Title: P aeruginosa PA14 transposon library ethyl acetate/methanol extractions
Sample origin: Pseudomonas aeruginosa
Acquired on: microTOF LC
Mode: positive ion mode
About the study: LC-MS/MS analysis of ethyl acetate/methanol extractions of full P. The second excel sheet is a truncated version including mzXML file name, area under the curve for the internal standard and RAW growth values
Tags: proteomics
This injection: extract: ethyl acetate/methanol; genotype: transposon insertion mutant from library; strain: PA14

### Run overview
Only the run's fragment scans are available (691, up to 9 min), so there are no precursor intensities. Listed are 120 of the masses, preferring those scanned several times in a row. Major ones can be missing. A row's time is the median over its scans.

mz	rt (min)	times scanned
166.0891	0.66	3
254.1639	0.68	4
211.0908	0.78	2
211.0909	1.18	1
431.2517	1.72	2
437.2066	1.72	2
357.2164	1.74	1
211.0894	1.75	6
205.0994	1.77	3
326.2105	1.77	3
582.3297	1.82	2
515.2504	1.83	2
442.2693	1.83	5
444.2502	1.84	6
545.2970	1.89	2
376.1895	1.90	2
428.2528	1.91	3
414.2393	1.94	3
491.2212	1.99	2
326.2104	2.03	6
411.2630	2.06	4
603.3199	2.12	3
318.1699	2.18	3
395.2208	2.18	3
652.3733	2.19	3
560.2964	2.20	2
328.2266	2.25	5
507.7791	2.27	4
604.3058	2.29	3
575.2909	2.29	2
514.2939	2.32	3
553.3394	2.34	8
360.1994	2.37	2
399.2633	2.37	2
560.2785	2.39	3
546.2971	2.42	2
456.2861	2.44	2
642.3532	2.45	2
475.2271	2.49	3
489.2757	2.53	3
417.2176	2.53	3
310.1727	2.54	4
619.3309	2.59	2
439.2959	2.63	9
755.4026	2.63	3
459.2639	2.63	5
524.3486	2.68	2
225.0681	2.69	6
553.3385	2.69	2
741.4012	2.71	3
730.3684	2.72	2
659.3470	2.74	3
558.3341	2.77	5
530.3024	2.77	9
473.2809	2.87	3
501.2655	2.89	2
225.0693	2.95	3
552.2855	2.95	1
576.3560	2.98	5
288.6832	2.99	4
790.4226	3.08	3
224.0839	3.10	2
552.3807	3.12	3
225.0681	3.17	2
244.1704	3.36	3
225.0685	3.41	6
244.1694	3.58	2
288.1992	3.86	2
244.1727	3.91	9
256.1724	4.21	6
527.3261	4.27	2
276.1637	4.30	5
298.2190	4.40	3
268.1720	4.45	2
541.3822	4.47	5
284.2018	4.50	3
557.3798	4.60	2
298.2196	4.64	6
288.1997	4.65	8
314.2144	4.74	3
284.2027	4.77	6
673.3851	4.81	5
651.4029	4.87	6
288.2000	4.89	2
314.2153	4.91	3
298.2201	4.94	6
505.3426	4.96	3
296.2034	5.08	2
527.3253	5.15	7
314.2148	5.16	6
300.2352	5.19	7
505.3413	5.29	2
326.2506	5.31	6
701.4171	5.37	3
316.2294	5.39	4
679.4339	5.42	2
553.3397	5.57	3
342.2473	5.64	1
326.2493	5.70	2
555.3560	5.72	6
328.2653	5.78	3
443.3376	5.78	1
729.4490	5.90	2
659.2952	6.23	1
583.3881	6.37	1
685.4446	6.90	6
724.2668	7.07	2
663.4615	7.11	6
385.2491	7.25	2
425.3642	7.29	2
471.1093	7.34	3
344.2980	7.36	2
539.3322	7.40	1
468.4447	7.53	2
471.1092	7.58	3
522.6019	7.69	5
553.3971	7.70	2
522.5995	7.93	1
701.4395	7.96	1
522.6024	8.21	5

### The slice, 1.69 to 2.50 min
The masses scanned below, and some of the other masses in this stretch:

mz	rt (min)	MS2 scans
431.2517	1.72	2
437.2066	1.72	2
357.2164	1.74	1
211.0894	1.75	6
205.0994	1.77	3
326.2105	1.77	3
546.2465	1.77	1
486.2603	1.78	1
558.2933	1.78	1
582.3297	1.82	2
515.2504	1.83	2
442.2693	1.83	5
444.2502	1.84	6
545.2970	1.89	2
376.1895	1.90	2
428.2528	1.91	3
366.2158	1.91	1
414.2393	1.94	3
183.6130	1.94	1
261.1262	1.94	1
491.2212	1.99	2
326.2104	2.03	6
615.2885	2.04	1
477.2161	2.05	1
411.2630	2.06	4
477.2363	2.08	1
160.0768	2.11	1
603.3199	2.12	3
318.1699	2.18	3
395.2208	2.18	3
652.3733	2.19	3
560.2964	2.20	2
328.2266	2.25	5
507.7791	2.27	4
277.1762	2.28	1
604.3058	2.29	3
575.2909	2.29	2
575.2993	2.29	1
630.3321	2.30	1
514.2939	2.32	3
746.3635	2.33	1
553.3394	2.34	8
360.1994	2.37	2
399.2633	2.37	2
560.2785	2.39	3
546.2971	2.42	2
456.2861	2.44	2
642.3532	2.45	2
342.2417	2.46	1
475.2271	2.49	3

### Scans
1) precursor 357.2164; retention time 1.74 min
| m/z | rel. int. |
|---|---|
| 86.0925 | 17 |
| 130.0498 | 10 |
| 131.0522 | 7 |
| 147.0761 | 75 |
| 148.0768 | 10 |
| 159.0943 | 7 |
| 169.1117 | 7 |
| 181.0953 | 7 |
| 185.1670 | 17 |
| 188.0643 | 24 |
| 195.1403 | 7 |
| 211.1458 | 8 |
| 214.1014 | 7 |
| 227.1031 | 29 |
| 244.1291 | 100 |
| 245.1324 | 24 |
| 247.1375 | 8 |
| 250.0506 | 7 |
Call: Tentative composition C16H29N4O5+. Estimated probability 0.56.
Peak assignments:
  130.0498 = C5H8NO3+
  147.0761 = C5H11N2O3+
  181.0953 = C9H13N2O2+ (C7H16N2O3 lost)
  185.1670 = C10H21N2O+ (C6H8N2O4 lost)
  188.0643 = C6H10N3O4+ (C10H19NO lost)
  211.1458 = C11H19N2O2+ (C5H10N2O3 lost)
  227.1031 = C10H15N2O4+ (C6H14N2O lost)
  244.1291 = C10H18N3O4+ (C6H11NO lost)
Possible structures for C16H28N4O5 [M+H]+ (probability):
  Ile-Pro-Gln, CCC(C)C(N)C(=O)N1CCCC1C(=O)NC(CCC(N)=O)C(=O)O (0.22)
  Leu-Pro-Gln, CC(C)CC(N)C(=O)N1CCCC1C(=O)NC(CCC(N)=O)C(=O)O (0.06)
  none of these (0.72)

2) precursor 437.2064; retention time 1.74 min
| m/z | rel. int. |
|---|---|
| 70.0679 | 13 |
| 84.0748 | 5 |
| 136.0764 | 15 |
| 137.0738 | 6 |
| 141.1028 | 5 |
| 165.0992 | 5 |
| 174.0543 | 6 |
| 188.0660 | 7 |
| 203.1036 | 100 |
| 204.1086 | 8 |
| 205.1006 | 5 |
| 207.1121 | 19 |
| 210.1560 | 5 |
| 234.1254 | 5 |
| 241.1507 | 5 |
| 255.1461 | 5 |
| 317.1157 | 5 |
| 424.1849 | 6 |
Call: Likely formula C20H28N4O7 ([M+H]+, ion C20H29N4O7+). Estimated probability 0.82. Class: Polypeptides. A better scan would help confirm this.
Peak assignments:
  136.0764 = C8H10NO+
  141.1028 = C7H13N2O+
  165.0992 = C4H13N4O3+
  174.0543 = C10H8NO2+
  188.0660 = C6H10N3O4+
  203.1036 = C8H15N2O4+
  205.1006 = C16H13+
  207.1121 = C11H15N2O2+
  234.1254 = C12H16N3O2+
  241.1507 = C7H21N4O5+ (C13H8O2 lost)
Possible structures for C20H28N4O7 [M+H]+ (probability):
  CC(NC(=O)C(N)Cc1ccc(O)cc1)C(=O)N1CCCC1C(=O)NC(CO)C(=O)O (in silico) (0.08)
  CC(N)C(=O)NC(Cc1ccc(O)cc1)C(=O)N1CCCC1C(=O)NC(CO)C(=O)O (in silico) (0.05)
  none of these (0.87)

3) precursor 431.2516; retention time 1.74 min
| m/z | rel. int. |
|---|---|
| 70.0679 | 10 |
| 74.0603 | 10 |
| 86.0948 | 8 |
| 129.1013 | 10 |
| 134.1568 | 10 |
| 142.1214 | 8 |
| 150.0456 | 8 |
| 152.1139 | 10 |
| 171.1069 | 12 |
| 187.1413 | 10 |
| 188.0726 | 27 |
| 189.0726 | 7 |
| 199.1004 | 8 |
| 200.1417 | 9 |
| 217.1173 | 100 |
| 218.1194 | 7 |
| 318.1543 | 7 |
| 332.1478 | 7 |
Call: Tentative composition C24H35N2O5+. A better scan would help confirm this. Estimated probability 0.72.
Peak assignments:
  74.0603 = C3H8NO+
  86.0948 = C5H12N+
  129.1013 = C6H13N2O+
  142.1214 = C8H16NO+
  188.0726 = C11H10NO2+
  200.1417 = C14H18N+
  217.1173 = C9H17N2O4+
  332.1478 = C18H22NO5+ (C6H13N lost)

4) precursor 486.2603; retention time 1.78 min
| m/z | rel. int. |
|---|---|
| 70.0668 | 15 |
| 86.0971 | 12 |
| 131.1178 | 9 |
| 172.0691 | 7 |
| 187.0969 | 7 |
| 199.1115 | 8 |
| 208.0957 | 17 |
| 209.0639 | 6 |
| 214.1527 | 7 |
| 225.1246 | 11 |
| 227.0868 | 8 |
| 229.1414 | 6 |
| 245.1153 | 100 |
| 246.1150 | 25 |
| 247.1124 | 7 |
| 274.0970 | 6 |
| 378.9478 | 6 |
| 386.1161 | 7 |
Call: Tentative composition C21H36N5O8+. A better scan would help confirm this. Estimated probability 0.64.
Peak assignments:
  70.0668 = C4H8N+
  86.0971 = C5H12N+
  131.1178 = C6H15N2O+
  199.1115 = C14H15O+
  208.0957 = C11H14NO3+
  214.1527 = C10H20N3O2+
  225.1246 = C11H17N2O3+
  229.1414 = C12H21O4+
  247.1124 = C18H15O+
  274.0970 = C5H16N5O8+

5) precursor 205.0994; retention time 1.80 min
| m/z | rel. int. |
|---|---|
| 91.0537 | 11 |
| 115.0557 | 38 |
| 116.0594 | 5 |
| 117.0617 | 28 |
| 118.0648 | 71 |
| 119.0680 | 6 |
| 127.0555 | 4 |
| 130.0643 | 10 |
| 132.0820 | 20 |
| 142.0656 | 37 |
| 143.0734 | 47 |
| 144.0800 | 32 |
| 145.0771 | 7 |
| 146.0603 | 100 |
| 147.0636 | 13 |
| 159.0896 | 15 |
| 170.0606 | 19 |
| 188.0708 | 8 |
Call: Likely formula C11H12N2O2 ([M+H]+, ion C11H13N2O2+). Estimated probability 0.79.
Peak assignments:
  91.0537 = C7H7+ (C4H6N2O2 lost)
  115.0557 = C9H7+ (C2H6N2O2 lost)
  118.0648 = C8H8N+ (C3H5NO2 lost)
  127.0555 = C10H7+ (CH6N2O2 lost)
  130.0643 = C9H8N+ (C2H5NO2 lost)
  132.0820 = C9H10N+ (C2H3NO2 lost)
  142.0656 = C10H8N+ (CH5NO2 lost)
  144.0800 = C10H10N+ (CH3NO2 lost)
  146.0603 = C9H8NO+ (C2H5NO lost)
  170.0606 = C11H8NO+ (H2O + NH3 lost)
  188.0708 = C11H10NO2+ (NH3 lost)
Possible structures for C11H12N2O2 [M+H]+ (probability):
  Tryptophan, NC(Cc1c[nH]c2ccccc12)C(=O)O (0.21)
  none of these (0.79)

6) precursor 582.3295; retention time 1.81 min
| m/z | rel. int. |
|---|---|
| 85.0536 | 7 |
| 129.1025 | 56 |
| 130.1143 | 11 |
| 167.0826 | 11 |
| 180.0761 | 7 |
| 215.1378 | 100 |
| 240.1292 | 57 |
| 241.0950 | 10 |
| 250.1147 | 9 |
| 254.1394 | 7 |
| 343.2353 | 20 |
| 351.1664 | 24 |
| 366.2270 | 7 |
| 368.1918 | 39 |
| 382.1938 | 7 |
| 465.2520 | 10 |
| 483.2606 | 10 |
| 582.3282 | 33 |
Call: Likely formula C26H43N7O8 ([M+H]+, ion C26H44N7O8+). Estimated probability 0.90. Class: Polypeptides. A better scan would help confirm this.
Peak assignments:
  129.1025 = C6H13N2O+
  167.0826 = C8H11N2O2+
  180.0761 = C8H10N3O2+
  215.1378 = C10H19N2O3+
  240.1292 = C6H18N5O5+
  250.1147 = C7H16N5O5+
  483.2606 = C21H35N6O7+ (C5H9NO lost)
  582.3282 = precursor
Possible structures for C26H43N7O8 [M+H]+ (probability):
  CC(C)C(NC(=O)C1CCCN1C(=O)C(CCCCN)NC(=O)C(CCC(N)=O)NC(=O)C1CCC(=O)N1)C(=O)O (in silico) (0.14)
  none of these (0.86)

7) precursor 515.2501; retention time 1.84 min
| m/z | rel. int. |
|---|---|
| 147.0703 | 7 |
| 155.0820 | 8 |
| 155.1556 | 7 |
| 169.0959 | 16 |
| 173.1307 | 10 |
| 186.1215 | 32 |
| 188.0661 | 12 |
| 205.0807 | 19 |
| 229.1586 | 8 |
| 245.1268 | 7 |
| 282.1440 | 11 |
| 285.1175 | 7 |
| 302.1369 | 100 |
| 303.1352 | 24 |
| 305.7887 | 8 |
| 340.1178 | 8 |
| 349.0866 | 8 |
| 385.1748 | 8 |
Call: Likely formula C21H34N6O9 ([M+H]+, ion C21H35N6O9+). Estimated probability 0.93. Class: Carboxylic acids and derivatives. A better scan would help confirm this.
Peak assignments:
  155.0820 = C7H11N2O2+
  155.1556 = C9H19N2+
  173.1307 = C13H17+
  188.0661 = C6H10N3O4+
  229.1586 = C16H21O+
  303.1352 = C16H19N2O4+
Possible structures for C21H34N6O9 [M+H]+ (probability):
  CC(C)C(NC(=O)C(N)CC(N)=O)C(=O)N1CCCC1C(=O)NCC(=O)NC(CCC(=O)O)C(=O)O (in silico) (0.19)
  none of these (0.81)

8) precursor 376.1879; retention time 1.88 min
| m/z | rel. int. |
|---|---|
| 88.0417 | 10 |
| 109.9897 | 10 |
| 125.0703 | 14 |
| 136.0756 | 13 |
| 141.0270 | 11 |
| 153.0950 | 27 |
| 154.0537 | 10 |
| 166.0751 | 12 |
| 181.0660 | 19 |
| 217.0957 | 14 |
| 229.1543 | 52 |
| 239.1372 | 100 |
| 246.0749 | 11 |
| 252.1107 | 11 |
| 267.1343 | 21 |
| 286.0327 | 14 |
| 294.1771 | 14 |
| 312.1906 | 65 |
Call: Tentative composition C19H26N3O5+. A better scan would help confirm this. Estimated probability 0.71.
Peak assignments:
  125.0703 = C6H9N2O+
  136.0756 = C8H10NO+
  181.0660 = C13H9O+ (C6H17N3O4 lost)
  217.0957 = C12H13N2O2+ (C7H13NO3 lost)
  229.1543 = C11H21N2O3+ (C8H5NO2 lost)
  239.1372 = C12H19N2O3+ (C7H7NO2 lost)
  246.0749 = C13H12NO4+ (C6H14N2O lost)
  267.1343 = C13H19N2O4+ (C6H7NO lost)
Possible structures for C19H25N3O5 [M+H]+ (probability):
  Pro-Tyr-Pro, O=C(NC(Cc1ccc(O)cc1)C(=O)N1CCCC1C(=O)O)C1CCCN1 (0.24)
  none of these (0.76)

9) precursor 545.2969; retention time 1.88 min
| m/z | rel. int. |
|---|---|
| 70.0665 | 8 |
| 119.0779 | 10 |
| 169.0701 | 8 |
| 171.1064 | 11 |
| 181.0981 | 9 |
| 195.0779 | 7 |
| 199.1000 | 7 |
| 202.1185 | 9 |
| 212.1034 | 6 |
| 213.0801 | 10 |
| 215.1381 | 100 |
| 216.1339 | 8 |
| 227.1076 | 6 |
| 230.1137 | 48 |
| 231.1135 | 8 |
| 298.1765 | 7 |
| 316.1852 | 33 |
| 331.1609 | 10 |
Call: Likely formula C23H40N6O9 ([M+H]+, ion C23H41N6O9+). Estimated probability 0.88. Class: Carboxylic acids and derivatives. A better scan would help confirm this.
Peak assignments:
  70.0665 = C4H8N+
  181.0981 = C9H13N2O2+
  195.0779 = C9H11N2O3+
  202.1185 = C8H16N3O3+
  212.1034 = C9H14N3O3+
  215.1381 = C10H19N2O3+
  216.1339 = C9H18N3O3+
  230.1137 = C9H16N3O4+
  231.1135 = C13H15N2O2+
  298.1765 = C14H24N3O4+
Possible structures for C23H40N6O9 [M+H]+ (probability):
  CC(C)C(NC(=O)C1CCCN1C(=O)C(NC(=O)C(CCC(N)=O)NC(=O)C(N)C(C)O)C(C)O)C(=O)O (in silico) (0.15)
  none of these (0.85)

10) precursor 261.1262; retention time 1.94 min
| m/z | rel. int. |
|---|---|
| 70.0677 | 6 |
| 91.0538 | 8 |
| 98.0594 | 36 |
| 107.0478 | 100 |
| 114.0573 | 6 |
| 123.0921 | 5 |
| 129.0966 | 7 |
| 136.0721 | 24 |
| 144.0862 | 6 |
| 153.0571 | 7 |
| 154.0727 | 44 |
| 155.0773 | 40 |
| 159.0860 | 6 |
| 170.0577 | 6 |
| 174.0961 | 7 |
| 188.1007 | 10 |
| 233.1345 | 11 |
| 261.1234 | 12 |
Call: [M+H]+ of C14H16N2O3; probably cyclo(tyrosyl-prolyl), O=C1NC(Cc2ccc(O)cc2)C(=O)N2CCCC12 or a near isomer. A better scan would help confirm this. Estimated probability 0.74.
Peak assignments:
  91.0538 = C7H7+ (C7H10N2O3 lost)
  98.0594 = C5H8NO+ (C9H9NO2 lost)
  107.0478 = C7H7O+ (C7H10N2O2 lost)
  123.0921 = C7H11N2+ (C7H6O3 lost)
  261.1234 = precursor
Possible structures for C14H16N2O3 [M+H]+ (probability):
  cyclo(tyrosyl-prolyl), O=C1NC(Cc2ccc(O)cc2)C(=O)N2CCCC12 (0.47)
  none of these (0.53)

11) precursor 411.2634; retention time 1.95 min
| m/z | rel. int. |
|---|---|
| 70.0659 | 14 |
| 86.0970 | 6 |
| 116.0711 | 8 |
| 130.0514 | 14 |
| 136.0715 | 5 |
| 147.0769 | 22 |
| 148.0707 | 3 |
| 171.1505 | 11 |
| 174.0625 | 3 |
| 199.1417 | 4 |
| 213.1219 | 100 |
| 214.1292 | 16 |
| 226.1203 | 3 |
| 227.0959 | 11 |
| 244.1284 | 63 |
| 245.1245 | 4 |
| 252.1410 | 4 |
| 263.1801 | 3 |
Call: Tentatively CC(C)C(N)C(=O)NC(C(=O)N1CCCC1C(=O)N1CCCC1C(=O)O)C(C)C or a related isomer (C20H34N4O5, [M+H]+). Estimated probability 0.67. Class: Polypeptides.
Peak assignments:
  70.0659 = C4H8N+
  86.0970 = C5H12N+
  116.0711 = C5H10NO2+
  130.0514 = C5H8NO3+
  136.0715 = C3H10N3O3+
  147.0769 = C5H11N2O3+
  171.1505 = C9H19N2O+
  199.1417 = C10H19N2O2+
  213.1219 = C10H17N2O3+ (C10H18N2O2 lost)
  244.1284 = C10H18N3O4+ (C10H17NO lost)

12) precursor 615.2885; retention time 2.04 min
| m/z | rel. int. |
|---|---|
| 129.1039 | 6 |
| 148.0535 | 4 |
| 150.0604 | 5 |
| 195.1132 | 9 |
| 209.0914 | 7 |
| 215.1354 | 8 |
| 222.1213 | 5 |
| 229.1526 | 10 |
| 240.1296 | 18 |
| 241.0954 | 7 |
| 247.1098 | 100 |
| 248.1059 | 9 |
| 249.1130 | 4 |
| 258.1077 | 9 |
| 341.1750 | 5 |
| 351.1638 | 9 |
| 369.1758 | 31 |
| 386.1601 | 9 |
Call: Likely formula C26H42N6O9S ([M+H]+, ion C26H43N6O9S+). A better scan would help confirm this. Estimated probability 0.77.
Peak assignments:
  129.1039 = C6H13N2O+
  148.0535 = C4H10N3OS+
  195.1132 = C10H15N2O2+
  209.0914 = C10H13N2O3+
  229.1526 = C11H21N2O3+
Possible structures for C26H42N6O9S [M+H]+ (probability):
  CSCCC(NC(=O)C1CCCN1C(=O)C(CCC(=O)O)NC(=O)C(CCCCN)NC(=O)C1CCC(=O)N1)C(=O)O (in silico) (0.17)
  none of these (0.83)

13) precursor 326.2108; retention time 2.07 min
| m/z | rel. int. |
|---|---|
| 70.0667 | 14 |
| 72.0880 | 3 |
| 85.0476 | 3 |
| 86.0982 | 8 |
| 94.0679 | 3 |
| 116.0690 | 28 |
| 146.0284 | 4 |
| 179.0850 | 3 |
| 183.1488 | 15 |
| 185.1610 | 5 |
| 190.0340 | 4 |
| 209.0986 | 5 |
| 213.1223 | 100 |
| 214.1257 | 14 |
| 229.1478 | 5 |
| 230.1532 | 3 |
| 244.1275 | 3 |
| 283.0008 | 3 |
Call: Likely formula C16H27N3O4 ([M+H]+, ion C16H28N3O4+). A better scan would help confirm this. Estimated probability 0.74.
Peak assignments:
  70.0667 = C4H8N+
  86.0982 = C5H12N+
  116.0690 = C5H10NO2+
  183.1488 = C10H19N2O+ (C6H9NO3 lost)
  213.1223 = C10H17N2O3+ (C6H11NO lost)
Possible structures for C16H27N3O4 [M+H]+ (probability):
  Ile-Pro-Pro, CCC(C)C(N)C(=O)N1CCCC1C(=O)N1CCCC1C(=O)O (0.25)
  Leu-Pro-Pro, CC(C)CC(N)C(=O)N1CCCC1C(=O)N1CCCC1C(=O)O (0.25)
  none of these (0.50)

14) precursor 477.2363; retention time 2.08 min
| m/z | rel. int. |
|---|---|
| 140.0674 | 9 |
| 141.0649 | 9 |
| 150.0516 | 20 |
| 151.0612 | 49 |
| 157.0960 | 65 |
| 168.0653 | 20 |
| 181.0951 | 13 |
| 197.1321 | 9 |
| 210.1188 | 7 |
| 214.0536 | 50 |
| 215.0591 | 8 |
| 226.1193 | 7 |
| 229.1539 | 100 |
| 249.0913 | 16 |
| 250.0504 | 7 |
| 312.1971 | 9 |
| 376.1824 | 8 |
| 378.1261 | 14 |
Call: Likely formula C20H36N4O7S ([M+H]+, ion C20H37N4O7S+). Estimated probability 0.82.
Peak assignments:
  141.0649 = C6H9N2O2+
  150.0516 = C3H8N3O4+
  157.0960 = C7H13N2O2+
  168.0653 = C8H10NO3+
  197.1321 = C15H17+
  214.0536 = C9H12NO3S+
  229.1539 = C11H21N2O3+

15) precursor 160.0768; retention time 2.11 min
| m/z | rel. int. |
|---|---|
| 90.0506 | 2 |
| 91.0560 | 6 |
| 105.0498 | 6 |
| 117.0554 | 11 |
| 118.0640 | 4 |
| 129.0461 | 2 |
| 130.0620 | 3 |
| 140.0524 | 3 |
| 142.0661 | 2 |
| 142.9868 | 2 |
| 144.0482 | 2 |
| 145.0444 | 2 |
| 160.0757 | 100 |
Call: Likely formula C10H9NO ([M+H]+, ion C10H10NO+). Estimated probability 0.89.
Peak assignments:
  91.0560 = C7H7+ (C3H3NO lost)
  118.0640 = C8H8N+ (C2H2O lost)
  142.0661 = C10H8N+ (H2O lost)
  160.0757 = precursor
Possible structures (probability):
  Hydroxymethylquinoline, Cc1cc(O)c2ccccc2n1 as [M+H]+ (0.06)
  1-methyl-2-quinolinone, C[n+]1c(O)ccc2ccccc21 as [M+H]+ (0.06)
  Echinopsine, C[n+]1ccc(O)c2ccccc21 as [M+H]+ (0.05)
  none of these (0.83)

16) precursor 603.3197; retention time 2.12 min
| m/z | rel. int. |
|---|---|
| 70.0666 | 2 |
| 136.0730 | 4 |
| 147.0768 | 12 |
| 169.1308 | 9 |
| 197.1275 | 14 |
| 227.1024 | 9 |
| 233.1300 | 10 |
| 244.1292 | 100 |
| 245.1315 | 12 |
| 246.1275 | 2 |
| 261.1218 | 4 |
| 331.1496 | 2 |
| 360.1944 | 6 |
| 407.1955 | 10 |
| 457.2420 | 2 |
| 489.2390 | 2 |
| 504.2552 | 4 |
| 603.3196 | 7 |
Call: [M+H]+ of C29H42N6O8; probably CC(C)C(N)C(=O)N1CCCC1C(=O)NC(Cc1ccc(O)cc1)C(=O)N1CCCC1C(=O)NC(CCC(N)=O)C(=O)O or a near isomer. Estimated probability 0.77. Class: Polypeptides.
Peak assignments:
  147.0768 = C5H11N2O3+
  197.1275 = C10H17N2O2+
  244.1292 = C10H18N3O4+
  603.3196 = precursor

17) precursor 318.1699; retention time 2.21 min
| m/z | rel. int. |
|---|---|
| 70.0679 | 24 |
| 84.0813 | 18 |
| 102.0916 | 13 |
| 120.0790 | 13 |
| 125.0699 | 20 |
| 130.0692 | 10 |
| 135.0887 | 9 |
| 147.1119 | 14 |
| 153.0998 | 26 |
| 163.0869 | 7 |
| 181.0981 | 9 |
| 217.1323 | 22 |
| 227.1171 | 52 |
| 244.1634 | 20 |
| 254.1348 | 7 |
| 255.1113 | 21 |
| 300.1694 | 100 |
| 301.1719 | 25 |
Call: Tentative composition C18H24NO4+. A better scan would help confirm this. Some main peaks are unassigned, so the spectrum may be mixed.

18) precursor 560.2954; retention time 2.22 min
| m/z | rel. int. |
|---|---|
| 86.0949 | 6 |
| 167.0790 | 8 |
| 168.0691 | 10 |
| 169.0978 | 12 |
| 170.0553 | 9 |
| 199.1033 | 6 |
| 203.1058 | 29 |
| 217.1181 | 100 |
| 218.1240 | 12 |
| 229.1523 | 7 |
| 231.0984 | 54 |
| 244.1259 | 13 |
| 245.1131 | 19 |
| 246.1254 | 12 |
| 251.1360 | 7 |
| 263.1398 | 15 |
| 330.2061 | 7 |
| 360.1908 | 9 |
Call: Likely formula C24H41N5O10 ([M+H]+, ion C24H42N5O10+). Estimated probability 0.92. Class: Polypeptides. A better scan would help confirm this.
Peak assignments:
  86.0949 = C5H12N+
  169.0978 = C8H13N2O2+
  170.0553 = C6H8N3O3+
  199.1033 = C4H15N4O5+
  203.1058 = C13H15O2+
  217.1181 = C9H17N2O4+
  229.1523 = C11H21N2O3+
  231.0984 = C9H15N2O5+
  244.1259 = C5H18N5O6+
  245.1131 = C10H17N2O5+
  360.1908 = C14H26N5O6+
Possible structures for C24H41N5O10 [M+H]+ (probability):
  CCC(C)C(NC(=O)C(CCC(=O)O)NC(=O)C(N)C(C)O)C(=O)N1CCCC1C(=O)NC(C(=O)O)C(C)O (in silico) (0.11)
  CC(C)CC(NC(=O)C(CCC(=O)O)NC(=O)C(N)C(C)O)C(=O)N1CCCC1C(=O)NC(C(=O)O)C(C)O (in silico) (0.07)
  none of these (0.82)

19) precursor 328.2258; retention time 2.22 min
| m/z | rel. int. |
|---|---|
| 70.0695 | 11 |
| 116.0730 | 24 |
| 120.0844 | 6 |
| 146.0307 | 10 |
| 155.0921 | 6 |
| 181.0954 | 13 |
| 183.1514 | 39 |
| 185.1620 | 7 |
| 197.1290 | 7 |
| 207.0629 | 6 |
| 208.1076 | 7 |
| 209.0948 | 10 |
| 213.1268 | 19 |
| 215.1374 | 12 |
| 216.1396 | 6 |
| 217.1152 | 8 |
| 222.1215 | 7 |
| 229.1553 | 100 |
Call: Tentative composition C16H30N3O4+. Estimated probability 0.58.
Peak assignments:
  181.0954 = C9H13N2O2+ (C7H17NO2 lost)
  197.1290 = C10H17N2O2+ (C6H13NO2 lost)
  213.1268 = C15H17O+
  215.1374 = C10H19N2O3+ (C6H11NO lost)
  216.1396 = C14H18NO+
  229.1553 = C11H21N2O3+ (C5H9NO lost)
Possible structures for C16H29N3O4 [M+H]+ (probability):
  Diprotin B, CC(C)CC(NC(=O)C1CCCN1C(=O)C(N)C(C)C)C(=O)O (0.22)
  CCC(C)C(NC(=O)C1CCCN1C(=O)C(N)C(C)C)C(=O)O (0.13)
  Ile-Pro-Val, CCC(C)C(N)C(=O)N1CCCC1C(=O)NC(C(=O)O)C(C)C (0.03)
  none of these (0.62)

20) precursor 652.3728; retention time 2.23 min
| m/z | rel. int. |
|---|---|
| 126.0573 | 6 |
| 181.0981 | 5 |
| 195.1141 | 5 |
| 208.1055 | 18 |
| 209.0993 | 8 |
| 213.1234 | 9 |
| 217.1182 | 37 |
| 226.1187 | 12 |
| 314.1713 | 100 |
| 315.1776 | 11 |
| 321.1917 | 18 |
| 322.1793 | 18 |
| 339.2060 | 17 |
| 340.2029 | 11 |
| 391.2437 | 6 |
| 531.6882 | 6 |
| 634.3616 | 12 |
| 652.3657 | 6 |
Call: Likely formula C30H49N7O9 ([M+H]+, ion C30H50N7O9+). Estimated probability 0.83. Class: Polypeptides. A better scan would help confirm this.
Peak assignments:
  181.0981 = C9H13N2O2+
  195.1141 = C10H15N2O2+
  213.1234 = C10H17N2O3+
  226.1187 = C10H16N3O3+
  634.3616 = C30H48N7O8+ (H2O lost)
  652.3657 = precursor
Possible structures for C30H49N7O9 [M+H]+ (probability):
  CC(C)CC(NC(=O)C1CCCN1C(=O)C(N)CCC(N)=O)C(=O)N1CCCC1C(=O)N1CCCC1C(=O)NC(C(=O)O)C(C)O (in silico) (0.11)
  none of these (0.89)

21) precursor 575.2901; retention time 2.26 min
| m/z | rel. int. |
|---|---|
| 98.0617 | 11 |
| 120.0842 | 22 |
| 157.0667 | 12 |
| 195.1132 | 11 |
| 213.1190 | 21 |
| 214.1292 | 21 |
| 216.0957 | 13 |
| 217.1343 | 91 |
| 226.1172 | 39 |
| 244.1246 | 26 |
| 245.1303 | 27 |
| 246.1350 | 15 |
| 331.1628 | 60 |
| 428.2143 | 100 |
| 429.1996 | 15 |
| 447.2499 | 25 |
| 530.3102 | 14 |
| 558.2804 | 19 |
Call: Tentatively NC(=O)CCC(NC(=O)C1CCCN1C(=O)C1CCCN1C(=O)C(N)Cc1ccccc1)C(=O)NC(CO)C(=O)O or a related isomer (C27H38N6O8, [M+H]+). A better scan would help confirm this. Estimated probability 0.58.
Peak assignments:
  98.0617 = C5H8NO+
  195.1132 = C10H15N2O2+
  213.1190 = C5H17N4O5+
  214.1292 = C8H16N5O2+
  217.1343 = C13H17N2O+
  244.1246 = C5H18N5O6+

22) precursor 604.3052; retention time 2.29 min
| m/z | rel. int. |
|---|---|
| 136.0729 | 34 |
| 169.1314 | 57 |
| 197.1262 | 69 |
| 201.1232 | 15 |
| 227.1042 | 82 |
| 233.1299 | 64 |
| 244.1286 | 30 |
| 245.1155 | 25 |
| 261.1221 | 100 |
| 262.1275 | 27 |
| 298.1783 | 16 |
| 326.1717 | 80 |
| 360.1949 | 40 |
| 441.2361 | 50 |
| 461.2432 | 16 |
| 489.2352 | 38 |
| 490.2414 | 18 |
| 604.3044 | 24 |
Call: [M+H]+ of C29H41N5O9; probably beta-casochemotide-1, CC(C)C(NC(=O)C1CCCN1C(=O)C(N)Cc1ccc(O)cc1)C(=O)NC(CCC(=O)O)C(=O)N1CCCC1C(=O)O or a near isomer. Estimated probability 0.72. Class: Polypeptides.
Peak assignments:
  201.1232 = C9H17N2O3+
  244.1286 = C10H18N3O4+
  489.2352 = C24H33N4O7+ (C5H9NO2 lost)
  604.3044 = precursor

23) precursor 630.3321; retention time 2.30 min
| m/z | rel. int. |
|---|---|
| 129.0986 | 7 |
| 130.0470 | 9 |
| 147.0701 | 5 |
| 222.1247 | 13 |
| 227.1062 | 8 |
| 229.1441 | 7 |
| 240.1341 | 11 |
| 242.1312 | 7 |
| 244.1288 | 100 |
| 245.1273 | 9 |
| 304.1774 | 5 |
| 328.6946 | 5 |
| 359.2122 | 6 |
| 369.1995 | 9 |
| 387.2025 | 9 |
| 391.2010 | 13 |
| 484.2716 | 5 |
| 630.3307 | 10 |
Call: Likely formula C30H43N7O8 ([M+H]+, ion C30H44N7O8+). A better scan would help confirm this. Estimated probability 0.80.
Peak assignments:
  222.1247 = C11H16N3O2+
  240.1341 = C11H18N3O3+
  242.1312 = C14H16N3O+
  630.3307 = precursor
Possible structures for C30H43N7O8 [M+H]+ (probability):
  NCCCCC(NC(=O)C1CCC(=O)N1)C(=O)NC(Cc1ccccc1)C(=O)N1CCCC1C(=O)NC(CCC(N)=O)C(=O)O (in silico) (0.16)
  none of these (0.84)

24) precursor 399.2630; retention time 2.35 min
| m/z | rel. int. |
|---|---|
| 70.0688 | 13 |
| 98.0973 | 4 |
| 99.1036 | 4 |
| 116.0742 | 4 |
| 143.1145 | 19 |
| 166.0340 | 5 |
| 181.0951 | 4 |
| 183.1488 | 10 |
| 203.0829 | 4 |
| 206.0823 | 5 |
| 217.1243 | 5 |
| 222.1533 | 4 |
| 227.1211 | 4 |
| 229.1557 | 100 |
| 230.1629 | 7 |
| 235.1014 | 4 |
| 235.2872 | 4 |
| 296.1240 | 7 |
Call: Tentative composition C19H35N4O5+. Estimated probability 0.57.
Peak assignments:
  98.0973 = C6H12N+
  183.1488 = C10H19N2O+
  203.0829 = C11H11N2O2+
  206.0823 = C11H12NO3+
  217.1243 = C14H17O2+
  229.1557 = C11H21N2O3+ (C8H14N2O2 lost)
  235.1014 = C7H15N4O5+ (C12H20 lost)
Possible structures for C19H34N4O5 [M+H]+ (probability):
  CCC(C)C(NC(=O)C1CCCN1C(=O)C(NC(=O)C(C)N)C(C)C)C(=O)O (0.15)
  CCC(C)C(NC(=O)C1CCCN1C(=O)C(CC(C)C)NC(=O)CN)C(=O)O (in silico) (0.03)
  none of these (0.82)

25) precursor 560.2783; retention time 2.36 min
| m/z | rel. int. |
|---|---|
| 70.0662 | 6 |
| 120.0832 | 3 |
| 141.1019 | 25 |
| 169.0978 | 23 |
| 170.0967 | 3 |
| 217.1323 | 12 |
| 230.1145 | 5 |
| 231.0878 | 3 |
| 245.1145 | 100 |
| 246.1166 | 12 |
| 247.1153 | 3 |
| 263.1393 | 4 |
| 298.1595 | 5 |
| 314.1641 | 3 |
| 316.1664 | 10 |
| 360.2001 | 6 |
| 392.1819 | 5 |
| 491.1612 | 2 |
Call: [M+H]+ of C27H37N5O8; probably CC(N)C(=O)N1CCCC1C(=O)NC(Cc1ccccc1)C(=O)N1CCCC1C(=O)NC(CCC(=O)O)C(=O)O or a near isomer. Estimated probability 0.75.
Peak assignments:
  70.0662 = C4H8N+
  141.1019 = C7H13N2O+
  169.0978 = C8H13N2O2+
  217.1323 = C13H17N2O+
  230.1145 = C9H16N3O4+
  263.1393 = C14H19N2O3+

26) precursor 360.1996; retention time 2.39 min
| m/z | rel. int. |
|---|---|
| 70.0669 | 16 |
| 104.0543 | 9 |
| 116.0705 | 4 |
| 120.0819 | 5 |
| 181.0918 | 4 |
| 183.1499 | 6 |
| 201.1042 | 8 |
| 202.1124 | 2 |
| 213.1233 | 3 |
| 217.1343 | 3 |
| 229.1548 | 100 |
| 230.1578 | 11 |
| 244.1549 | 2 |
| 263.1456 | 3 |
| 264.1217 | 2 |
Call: Tentative composition C16H30N3O4S+. A better scan would help confirm this. Estimated probability 0.67.
Peak assignments:
  70.0669 = C4H8N+
  104.0543 = C4H10NS+
  116.0705 = C5H10NO2+
  120.0819 = C8H10N+
  183.1499 = C10H19N2O+ (C6H11NO3S lost)
  201.1042 = C9H17N2OS+ (C7H13NO3 lost)
  229.1548 = C11H21N2O3+ (C5H9NOS lost)
Possible structures for C16H29N3O4S [M+H]+ (probability):
  Met-Pro-Ile, CCC(C)C(NC(=O)C1CCCN1C(=O)C(N)CCSC)C(=O)O (0.24)
  Met-Pro-Leu, CSCCC(N)C(=O)N1CCCC1C(=O)NC(CC(C)C)C(=O)O (0.04)
  CSCCC(N)C(=O)N1CCC(C(=O)NC(C(=O)O)C(C)C)CC1 (0.03)
  none of these (0.69)

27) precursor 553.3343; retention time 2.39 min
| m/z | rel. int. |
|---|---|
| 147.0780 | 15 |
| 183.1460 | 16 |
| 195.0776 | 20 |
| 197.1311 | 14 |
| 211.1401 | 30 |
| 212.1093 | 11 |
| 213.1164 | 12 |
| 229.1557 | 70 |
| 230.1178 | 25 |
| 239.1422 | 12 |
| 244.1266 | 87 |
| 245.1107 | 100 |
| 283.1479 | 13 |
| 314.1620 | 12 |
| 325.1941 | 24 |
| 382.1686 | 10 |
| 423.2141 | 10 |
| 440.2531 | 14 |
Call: Likely formula C26H44N6O7 ([M+H]+, ion C26H45N6O7+). A better scan would help confirm this. Estimated probability 0.78.
Peak assignments:
  147.0780 = C5H11N2O3+
  195.0776 = C9H11N2O3+
  197.1311 = C15H17+
  211.1401 = C6H19N4O4+
  212.1093 = C14H14NO+
  229.1557 = C11H21N2O3+
  230.1178 = C14H16NO2+
  239.1422 = C17H19O+
  314.1620 = C15H24NO6+
  325.1941 = C13H29N2O7+
  382.1686 = C16H24N5O6+ (C10H21NO lost)
  423.2141 = C21H31N2O7+ (C5H14N4 lost)
Possible structures for C26H44N6O7 [M+H]+ (probability):
  CC(C)CC(N)C(=O)N1CCCC1C(=O)NC(C(=O)N1CCCC1C(=O)NC(CCC(N)=O)C(=O)O)C(C)C (0.27)
  CCC(C)C(N)C(=O)N1CCCC1C(=O)NC(C(=O)N1CCCC1C(=O)NC(CCC(N)=O)C(=O)O)C(C)C (in silico) (0.06)
  none of these (0.67)

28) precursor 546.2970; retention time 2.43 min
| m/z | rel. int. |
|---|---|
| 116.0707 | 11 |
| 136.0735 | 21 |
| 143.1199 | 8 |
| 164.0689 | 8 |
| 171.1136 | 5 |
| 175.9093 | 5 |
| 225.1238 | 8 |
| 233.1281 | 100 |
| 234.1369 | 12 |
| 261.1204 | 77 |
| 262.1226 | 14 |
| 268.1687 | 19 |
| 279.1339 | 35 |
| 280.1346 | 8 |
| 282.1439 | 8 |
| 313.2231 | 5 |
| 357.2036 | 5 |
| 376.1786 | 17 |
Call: Tentatively CC(N)C(=O)NC(C(=O)N1CCCC1C(=O)NC(Cc1ccc(O)cc1)C(=O)N1CCCC1C(=O)O)C(C)C or a related isomer (C27H39N5O7, [M+H]+). Estimated probability 0.60. Class: Polypeptides.
Peak assignments:
  116.0707 = C5H10NO2+
  171.1136 = C8H15N2O2+
  225.1238 = C11H17N2O3+
  233.1281 = C13H17N2O2+
  234.1369 = C11H16N5O+
  279.1339 = C14H19N2O4+
  313.2231 = C15H29N4O3+

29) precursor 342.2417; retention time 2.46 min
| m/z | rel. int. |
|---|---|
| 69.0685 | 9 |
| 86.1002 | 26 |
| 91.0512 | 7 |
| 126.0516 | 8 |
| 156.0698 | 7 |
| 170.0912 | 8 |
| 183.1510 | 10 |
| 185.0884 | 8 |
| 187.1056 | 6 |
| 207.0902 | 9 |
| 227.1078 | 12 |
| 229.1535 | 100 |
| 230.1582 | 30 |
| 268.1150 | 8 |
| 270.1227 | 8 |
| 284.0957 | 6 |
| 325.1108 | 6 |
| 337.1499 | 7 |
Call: Tentatively diprotin A, CCC(C)C(N)C(=O)N1CCCC1C(=O)NC(C(=O)O)C(C)CC or a related isomer (C17H31N3O4, [M+H]+). A better scan would help confirm this. Estimated probability 0.53.
Peak assignments:
  69.0685 = C5H9+
  91.0512 = C2H7N2O2+
  170.0912 = C7H12N3O2+ (C10H20O2 lost)
  183.1510 = C10H19N2O+ (C7H13NO3 lost)
  187.1056 = C8H15N2O3+ (C9H17NO lost)
  229.1535 = C11H21N2O3+ (C6H11NO lost)
Possible structures for C17H31N3O4 [M+H]+ (probability):
  diprotin A, CCC(C)C(N)C(=O)N1CCCC1C(=O)NC(C(=O)O)C(C)CC (0.19)
  Ile-Pro-Leu, CCC(C)C(N)C(=O)N1CCCC1C(=O)NC(CC(C)C)C(=O)O (0.03)
  none of these (0.78)

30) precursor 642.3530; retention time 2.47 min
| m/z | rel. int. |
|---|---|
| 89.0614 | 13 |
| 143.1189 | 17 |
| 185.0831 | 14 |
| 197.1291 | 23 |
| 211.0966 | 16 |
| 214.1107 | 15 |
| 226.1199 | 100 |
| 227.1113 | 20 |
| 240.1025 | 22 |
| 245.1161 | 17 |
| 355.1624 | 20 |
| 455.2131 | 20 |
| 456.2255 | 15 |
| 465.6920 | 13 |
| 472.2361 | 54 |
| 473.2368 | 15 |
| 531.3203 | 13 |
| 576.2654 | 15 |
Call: Likely formula C28H47N7O10 ([M+H]+, ion C28H48N7O10+). A better scan would help confirm this. Estimated probability 0.87.
Peak assignments:
  89.0614 = C4H9O2+
  143.1189 = C7H15N2O+
  185.0831 = C10H9N4+
  197.1291 = C10H17N2O2+

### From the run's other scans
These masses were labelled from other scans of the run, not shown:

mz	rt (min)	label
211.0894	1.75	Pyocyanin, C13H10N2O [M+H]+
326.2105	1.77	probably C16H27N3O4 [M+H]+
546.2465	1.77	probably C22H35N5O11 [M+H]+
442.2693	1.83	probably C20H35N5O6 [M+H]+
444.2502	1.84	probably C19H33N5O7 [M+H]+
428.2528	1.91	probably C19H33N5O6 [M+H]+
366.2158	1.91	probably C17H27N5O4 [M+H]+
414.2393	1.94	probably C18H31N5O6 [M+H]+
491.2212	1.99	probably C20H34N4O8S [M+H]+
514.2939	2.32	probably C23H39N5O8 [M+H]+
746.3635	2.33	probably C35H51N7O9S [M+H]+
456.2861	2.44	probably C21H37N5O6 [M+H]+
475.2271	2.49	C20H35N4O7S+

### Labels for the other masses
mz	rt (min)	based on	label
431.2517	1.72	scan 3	tentatively C24H35N2O5+
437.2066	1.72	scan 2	probably C20H28N4O7 [M+H]+
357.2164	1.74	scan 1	tentatively C16H29N4O5+
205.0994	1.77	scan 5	probably C11H12N2O2 [M+H]+
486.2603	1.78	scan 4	tentatively C21H36N5O8+
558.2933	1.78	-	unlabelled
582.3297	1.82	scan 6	probably C26H43N7O8 [M+H]+
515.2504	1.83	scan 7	probably C21H34N6O9 [M+H]+
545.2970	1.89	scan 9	probably C23H40N6O9 [M+H]+
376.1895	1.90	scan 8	tentatively C19H26N3O5+
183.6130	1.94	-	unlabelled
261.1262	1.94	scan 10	likely cyclo(tyrosyl-prolyl) or an isomer, C14H16N2O3 [M+H]+
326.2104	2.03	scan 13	probably C16H27N3O4 [M+H]+
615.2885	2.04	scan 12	probably C26H42N6O9S [M+H]+
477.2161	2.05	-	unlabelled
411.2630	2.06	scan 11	tentatively CC(C)C(N)C(=O)NC(C(=O)N1CCCC1C(=O)N1CCCC1C(=O)O)C(C)C or an isomer, C20H34N4O5 [M+H]+
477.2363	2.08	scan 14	probably C20H36N4O7S [M+H]+
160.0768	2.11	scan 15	probably C10H9NO [M+H]+
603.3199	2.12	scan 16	likely CC(C)C(N)C(=O)N1CCCC1C(=O)NC(Cc1ccc(O)cc1)C(=O)N1CCCC1C(=O)NC(CCC(N)=O)C(=O)O or an isomer, C29H42N6O8 [M+H]+
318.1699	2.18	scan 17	tentatively C18H24NO4+ (the spectrum may be mixed)
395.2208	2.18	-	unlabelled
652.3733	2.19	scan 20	probably C30H49N7O9 [M+H]+
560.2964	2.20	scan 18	probably C24H41N5O10 [M+H]+
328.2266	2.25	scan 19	tentatively C16H30N3O4+
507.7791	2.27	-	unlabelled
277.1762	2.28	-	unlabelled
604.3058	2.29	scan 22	likely beta-casochemotide-1 or an isomer, C29H41N5O9 [M+H]+
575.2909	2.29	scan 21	tentatively NC(=O)CCC(NC(=O)C1CCCN1C(=O)C1CCCN1C(=O)C(N)Cc1ccccc1)C(=O)NC(CO)C(=O)O or an isomer, C27H38N6O8 [M+H]+
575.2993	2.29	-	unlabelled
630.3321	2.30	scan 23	probably C30H43N7O8 [M+H]+
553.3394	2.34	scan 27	probably C26H44N6O7 [M+H]+
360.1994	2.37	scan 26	tentatively C16H30N3O4S+
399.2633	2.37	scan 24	tentatively C19H35N4O5+
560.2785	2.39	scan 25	likely CC(N)C(=O)N1CCCC1C(=O)NC(Cc1ccccc1)C(=O)N1CCCC1C(=O)NC(CCC(=O)O)C(=O)O or an isomer, C27H37N5O8 [M+H]+
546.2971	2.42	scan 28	tentatively CC(N)C(=O)NC(C(=O)N1CCCC1C(=O)NC(Cc1ccc(O)cc1)C(=O)N1CCCC1C(=O)O)C(C)C or an isomer, C27H39N5O7 [M+H]+
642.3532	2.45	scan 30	probably C28H47N7O10 [M+H]+
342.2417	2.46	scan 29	tentatively diprotin A or an isomer, C17H31N3O4 [M+H]+